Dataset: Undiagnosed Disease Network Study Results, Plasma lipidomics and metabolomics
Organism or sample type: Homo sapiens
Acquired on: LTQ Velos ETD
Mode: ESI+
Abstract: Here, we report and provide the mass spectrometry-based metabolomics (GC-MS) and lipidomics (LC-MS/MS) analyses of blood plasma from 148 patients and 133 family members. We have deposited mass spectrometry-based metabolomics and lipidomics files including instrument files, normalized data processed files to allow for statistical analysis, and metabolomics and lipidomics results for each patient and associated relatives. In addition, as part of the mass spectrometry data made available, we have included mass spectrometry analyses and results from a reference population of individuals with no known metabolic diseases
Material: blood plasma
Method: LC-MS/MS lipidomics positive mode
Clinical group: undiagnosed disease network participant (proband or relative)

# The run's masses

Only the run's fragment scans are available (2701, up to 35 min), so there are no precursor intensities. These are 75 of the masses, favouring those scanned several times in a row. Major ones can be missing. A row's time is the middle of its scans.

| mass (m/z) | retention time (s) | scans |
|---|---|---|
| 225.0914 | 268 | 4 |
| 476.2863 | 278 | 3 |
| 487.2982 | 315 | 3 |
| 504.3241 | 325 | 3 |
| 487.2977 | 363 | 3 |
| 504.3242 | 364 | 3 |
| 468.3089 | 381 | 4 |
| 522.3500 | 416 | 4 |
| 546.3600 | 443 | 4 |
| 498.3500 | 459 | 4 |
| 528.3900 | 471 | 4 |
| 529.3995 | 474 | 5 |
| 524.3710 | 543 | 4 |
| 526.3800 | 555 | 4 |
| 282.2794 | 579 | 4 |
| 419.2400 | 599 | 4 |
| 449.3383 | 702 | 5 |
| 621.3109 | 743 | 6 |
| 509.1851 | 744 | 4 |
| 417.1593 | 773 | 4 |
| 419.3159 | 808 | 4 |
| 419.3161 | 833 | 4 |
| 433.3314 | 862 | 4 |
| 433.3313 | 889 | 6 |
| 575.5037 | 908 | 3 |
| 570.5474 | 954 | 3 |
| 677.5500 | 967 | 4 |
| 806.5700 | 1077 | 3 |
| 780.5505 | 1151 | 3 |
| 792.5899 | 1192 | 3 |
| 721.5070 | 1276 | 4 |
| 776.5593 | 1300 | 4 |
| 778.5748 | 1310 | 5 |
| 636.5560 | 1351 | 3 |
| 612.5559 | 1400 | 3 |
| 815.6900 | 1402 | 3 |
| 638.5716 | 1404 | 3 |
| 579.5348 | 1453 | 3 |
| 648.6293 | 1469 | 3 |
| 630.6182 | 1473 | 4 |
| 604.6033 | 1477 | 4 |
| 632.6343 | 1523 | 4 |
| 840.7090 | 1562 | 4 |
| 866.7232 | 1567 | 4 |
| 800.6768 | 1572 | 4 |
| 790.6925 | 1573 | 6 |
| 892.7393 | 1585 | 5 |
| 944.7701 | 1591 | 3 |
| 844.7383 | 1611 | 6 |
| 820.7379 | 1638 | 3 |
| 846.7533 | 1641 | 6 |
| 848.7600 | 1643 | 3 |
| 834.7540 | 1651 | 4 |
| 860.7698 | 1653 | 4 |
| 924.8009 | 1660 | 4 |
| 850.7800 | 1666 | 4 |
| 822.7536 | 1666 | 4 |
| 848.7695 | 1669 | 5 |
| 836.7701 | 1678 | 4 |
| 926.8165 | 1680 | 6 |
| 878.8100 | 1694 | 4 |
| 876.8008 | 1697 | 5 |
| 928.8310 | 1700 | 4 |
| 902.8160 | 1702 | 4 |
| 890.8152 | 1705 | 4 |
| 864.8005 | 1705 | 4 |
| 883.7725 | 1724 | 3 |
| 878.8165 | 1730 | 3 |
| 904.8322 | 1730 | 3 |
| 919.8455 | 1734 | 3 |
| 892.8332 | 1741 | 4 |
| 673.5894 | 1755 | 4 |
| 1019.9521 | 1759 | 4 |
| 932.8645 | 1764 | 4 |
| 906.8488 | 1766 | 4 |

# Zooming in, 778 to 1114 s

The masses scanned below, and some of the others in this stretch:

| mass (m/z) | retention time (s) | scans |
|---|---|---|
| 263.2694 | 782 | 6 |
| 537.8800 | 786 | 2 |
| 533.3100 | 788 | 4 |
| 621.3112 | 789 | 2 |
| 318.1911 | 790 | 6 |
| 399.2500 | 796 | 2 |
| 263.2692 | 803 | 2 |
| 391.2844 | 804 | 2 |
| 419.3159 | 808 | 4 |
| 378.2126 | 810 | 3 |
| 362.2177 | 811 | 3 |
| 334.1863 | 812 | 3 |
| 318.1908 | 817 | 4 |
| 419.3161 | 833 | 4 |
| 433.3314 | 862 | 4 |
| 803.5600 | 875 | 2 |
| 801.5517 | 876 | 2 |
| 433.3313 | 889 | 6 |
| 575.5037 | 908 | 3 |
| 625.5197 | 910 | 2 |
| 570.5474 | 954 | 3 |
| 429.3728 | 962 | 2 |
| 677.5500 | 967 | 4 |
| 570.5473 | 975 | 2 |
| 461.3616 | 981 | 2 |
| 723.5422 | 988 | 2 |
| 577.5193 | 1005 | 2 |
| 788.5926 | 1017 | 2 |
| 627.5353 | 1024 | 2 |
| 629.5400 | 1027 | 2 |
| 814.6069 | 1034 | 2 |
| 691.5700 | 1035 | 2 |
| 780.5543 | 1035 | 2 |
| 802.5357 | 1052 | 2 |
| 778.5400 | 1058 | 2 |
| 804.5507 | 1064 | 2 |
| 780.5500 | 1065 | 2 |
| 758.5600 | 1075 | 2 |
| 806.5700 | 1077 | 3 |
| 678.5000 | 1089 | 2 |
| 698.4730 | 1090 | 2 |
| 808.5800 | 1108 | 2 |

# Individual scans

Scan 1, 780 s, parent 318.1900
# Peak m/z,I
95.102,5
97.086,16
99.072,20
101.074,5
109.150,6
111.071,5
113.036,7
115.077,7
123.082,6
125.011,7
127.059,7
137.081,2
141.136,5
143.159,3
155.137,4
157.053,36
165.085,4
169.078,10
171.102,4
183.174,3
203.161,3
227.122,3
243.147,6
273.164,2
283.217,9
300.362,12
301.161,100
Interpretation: Composition C15H28NO6+; not identified further. This scan alone may not settle the call.

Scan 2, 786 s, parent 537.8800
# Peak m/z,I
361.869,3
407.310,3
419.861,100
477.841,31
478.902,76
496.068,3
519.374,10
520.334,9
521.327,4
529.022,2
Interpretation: Reads as inorganic or metal-containing ion.

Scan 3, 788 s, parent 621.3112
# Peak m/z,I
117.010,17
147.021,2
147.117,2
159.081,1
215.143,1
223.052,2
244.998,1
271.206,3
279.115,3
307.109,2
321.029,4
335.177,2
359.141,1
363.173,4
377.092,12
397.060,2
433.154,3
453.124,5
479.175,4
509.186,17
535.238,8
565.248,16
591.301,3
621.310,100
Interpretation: Ion C33H51O7P2+, likely [M+H]+ of C33H50O7P2; structure open. This scan alone may not settle the call.
Structure candidates for C33H50O7P2 [M+H]+, most likely first:
CC(C)(C)c1ccc(OP2OCC3(CO2)COP(=O)(Oc2ccc(C(C)(C)C)cc2C(C)(C)C)OC3)c(C(C)(C)C)c1, p=0.29
CC(C)(C)c1ccc(OP2(=O)OCC3(CO2)COP(=O)(c2ccc(C(C)(C)C)cc2C(C)(C)C)OC3)c(C(C)(C)C)c1 (in silico), p=0.03
none of these, p=0.68
Fragment ions:
621.310 C33H51O7P2+ precursor
591.301 C32H49O6P2+ (loss of CH2O)
565.248 C29H43O7P2+ (loss of C4H8)
535.238 C28H41O6P2+ (loss of C5H10O)
509.186 C25H35O7P2+
479.175 C24H33O6P2+
453.124 C21H27O7P2+
433.154 C19H31O7P2+
397.060 C17H19O7P2+
377.092 C15H23O7P2+
363.173 C20H28O4P+
359.141 C20H24O4P+
335.177 C19H28O3P+
321.029 C11H15O7P2+
307.109 C16H20O4P+
279.115 C15H20O3P+
271.206 C19H27O+
244.998 C5H11O7P2+
223.052 C11H12O3P+
215.143 C15H19O+
147.117 C11H15+
147.021 C5H8O3P+

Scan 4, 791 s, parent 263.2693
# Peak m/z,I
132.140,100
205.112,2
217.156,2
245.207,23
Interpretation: Best ion formula, uncertain: C14H35N2O2+. This scan alone may not settle the call. Some main peaks are unassigned, so the spectrum may be mixed.

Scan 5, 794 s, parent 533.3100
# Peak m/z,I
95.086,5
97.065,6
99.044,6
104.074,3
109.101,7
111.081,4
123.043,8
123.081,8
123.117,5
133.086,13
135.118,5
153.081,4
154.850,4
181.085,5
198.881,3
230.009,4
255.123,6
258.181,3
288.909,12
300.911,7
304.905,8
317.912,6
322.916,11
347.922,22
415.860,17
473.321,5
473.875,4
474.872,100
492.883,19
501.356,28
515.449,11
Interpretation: Best ion formula, uncertain: C28H46NaO8+. This scan alone may not settle the call. Some main peaks are unassigned, so the spectrum may be mixed.

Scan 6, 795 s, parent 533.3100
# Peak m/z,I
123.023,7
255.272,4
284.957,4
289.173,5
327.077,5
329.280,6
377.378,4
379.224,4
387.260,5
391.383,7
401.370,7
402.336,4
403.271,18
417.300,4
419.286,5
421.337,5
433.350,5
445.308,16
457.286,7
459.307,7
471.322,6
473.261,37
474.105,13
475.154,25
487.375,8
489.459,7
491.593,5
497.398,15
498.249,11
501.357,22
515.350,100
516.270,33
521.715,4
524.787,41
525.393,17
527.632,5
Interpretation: Best ion formula, uncertain: C28H46NaO8+. This scan alone may not settle the call.

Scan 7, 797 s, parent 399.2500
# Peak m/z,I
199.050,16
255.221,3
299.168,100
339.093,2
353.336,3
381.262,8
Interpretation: Best ion formula, uncertain: C18H40O7P+. This scan alone may not settle the call. Some main peaks are unassigned, so the spectrum may be mixed.

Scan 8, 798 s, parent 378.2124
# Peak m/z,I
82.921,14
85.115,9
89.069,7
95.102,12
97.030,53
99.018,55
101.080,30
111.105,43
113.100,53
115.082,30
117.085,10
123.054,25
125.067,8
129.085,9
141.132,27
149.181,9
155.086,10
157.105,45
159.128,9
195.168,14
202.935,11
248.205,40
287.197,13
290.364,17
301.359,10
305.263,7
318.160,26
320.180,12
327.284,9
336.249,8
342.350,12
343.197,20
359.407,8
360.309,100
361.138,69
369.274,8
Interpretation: Best ion formula, uncertain: C17H32NO8+. This scan alone may not settle the call.

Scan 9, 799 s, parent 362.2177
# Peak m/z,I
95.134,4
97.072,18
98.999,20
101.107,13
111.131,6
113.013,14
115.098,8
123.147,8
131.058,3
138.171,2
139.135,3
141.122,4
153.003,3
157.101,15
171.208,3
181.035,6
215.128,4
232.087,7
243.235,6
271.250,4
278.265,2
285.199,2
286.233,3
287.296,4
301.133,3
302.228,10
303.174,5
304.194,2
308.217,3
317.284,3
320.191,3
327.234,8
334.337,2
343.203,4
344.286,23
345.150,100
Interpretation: Composition C17H32NO7+; not identified further. This scan alone may not settle the call.

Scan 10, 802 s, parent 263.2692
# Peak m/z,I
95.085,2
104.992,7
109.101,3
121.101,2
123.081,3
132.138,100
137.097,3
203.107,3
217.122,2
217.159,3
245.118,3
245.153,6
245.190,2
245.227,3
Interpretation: Best ion formula, uncertain: C14H35N2O2+.
Fragment ions:
132.138 C7H18NO+

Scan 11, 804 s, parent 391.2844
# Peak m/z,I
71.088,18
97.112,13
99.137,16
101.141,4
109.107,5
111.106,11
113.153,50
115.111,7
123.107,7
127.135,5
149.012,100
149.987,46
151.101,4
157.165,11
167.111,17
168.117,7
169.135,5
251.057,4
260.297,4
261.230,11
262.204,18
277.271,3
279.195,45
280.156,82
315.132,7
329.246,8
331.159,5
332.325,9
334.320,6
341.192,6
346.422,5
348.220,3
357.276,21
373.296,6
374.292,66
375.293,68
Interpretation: Best ion formula, uncertain: C24H39O4+. Some main peaks are unassigned, so the spectrum may be mixed.

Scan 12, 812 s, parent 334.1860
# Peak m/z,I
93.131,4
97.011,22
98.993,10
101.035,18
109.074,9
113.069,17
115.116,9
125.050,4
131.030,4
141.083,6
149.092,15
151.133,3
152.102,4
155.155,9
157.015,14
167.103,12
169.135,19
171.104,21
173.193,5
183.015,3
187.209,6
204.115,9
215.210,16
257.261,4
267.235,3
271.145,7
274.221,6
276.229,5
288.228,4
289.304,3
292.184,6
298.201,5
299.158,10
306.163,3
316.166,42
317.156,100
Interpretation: Low-mass fragments fit 155.155 C9H19N2+, 149.092 C5H13N2O3+.

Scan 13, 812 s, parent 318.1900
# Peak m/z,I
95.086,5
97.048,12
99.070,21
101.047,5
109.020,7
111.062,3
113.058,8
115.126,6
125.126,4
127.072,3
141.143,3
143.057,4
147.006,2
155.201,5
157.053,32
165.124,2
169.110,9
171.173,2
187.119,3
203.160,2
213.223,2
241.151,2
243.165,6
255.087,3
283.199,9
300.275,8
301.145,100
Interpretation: Composition C15H28NO6+; not identified further. This scan alone may not settle the call. Some main peaks are unassigned, so the spectrum may be mixed.

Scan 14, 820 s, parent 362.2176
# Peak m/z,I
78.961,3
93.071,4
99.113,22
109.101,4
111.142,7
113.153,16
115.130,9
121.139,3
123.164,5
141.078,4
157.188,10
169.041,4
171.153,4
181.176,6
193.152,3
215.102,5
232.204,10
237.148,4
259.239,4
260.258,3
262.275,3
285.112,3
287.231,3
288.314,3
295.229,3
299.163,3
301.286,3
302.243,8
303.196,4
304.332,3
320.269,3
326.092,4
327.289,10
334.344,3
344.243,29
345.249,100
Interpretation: Composition C17H32NO7+; not identified further. This scan alone may not settle the call.

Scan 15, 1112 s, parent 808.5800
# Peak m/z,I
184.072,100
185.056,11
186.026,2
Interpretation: Fragments are those of a phosphatidylcholine. Mass fits PC 38:5, C46H82NO8P, as [M+H]+. Only the total of carbons and double bonds is known.

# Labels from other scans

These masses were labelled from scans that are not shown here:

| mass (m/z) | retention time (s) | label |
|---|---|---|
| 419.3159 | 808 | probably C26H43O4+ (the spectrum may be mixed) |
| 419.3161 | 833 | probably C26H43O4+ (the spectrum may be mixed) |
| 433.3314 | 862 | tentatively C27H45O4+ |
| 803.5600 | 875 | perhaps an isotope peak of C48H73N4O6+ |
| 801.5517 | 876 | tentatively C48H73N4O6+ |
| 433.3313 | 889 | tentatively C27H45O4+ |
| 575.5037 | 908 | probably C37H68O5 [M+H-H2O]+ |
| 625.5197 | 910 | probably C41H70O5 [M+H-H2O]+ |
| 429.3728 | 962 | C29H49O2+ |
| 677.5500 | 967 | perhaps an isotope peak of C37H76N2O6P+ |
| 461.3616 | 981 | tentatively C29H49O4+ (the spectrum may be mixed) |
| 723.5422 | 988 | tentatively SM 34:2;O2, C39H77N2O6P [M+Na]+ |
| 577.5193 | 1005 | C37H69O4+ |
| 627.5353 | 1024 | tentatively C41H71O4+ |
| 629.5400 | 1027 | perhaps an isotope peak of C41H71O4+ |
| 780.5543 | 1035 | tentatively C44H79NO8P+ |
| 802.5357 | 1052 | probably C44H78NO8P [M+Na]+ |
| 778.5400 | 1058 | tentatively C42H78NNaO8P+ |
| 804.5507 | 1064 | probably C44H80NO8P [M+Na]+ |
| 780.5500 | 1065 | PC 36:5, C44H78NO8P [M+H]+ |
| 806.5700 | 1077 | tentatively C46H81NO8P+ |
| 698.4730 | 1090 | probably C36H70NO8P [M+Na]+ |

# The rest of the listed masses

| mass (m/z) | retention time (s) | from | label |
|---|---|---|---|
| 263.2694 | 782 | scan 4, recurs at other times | tentatively C14H35N2O2+ (the spectrum may be mixed) (perhaps background, or a peak's tail) |
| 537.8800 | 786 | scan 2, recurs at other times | probably an inorganic or metal-containing ion (perhaps background, or a peak's tail) |
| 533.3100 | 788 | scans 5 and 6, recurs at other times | tentatively C28H46NaO8+ (the spectrum may be mixed) (perhaps background, or a peak's tail) |
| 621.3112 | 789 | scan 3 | probably C33H50O7P2 [M+H]+ |
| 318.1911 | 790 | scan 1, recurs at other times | probably C15H28NO6+ (perhaps background, or a peak's tail) |
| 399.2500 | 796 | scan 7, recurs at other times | tentatively C18H40O7P+ (the spectrum may be mixed) (perhaps background, or a peak's tail) |
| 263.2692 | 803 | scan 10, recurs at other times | tentatively C14H35N2O2+ (perhaps background, or a peak's tail) |
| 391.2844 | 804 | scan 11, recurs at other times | tentatively C24H39O4+ (the spectrum may be mixed) (perhaps background, or a peak's tail) |
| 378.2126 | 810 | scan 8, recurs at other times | tentatively C17H32NO8+ (perhaps background, or a peak's tail) |
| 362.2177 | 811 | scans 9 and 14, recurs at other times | probably C17H32NO7+ (perhaps background, or a peak's tail) |
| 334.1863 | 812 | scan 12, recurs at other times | not assigned (perhaps background, or a peak's tail) |
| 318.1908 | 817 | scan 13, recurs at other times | probably C15H28NO6+ (the spectrum may be mixed) (perhaps background, or a peak's tail) |
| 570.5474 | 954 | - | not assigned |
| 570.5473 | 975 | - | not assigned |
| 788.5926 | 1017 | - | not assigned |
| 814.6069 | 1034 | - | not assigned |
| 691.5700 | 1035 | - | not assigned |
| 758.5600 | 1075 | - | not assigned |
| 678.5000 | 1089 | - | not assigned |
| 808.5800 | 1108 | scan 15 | PC 38:5, C46H82NO8P [M+H]+ |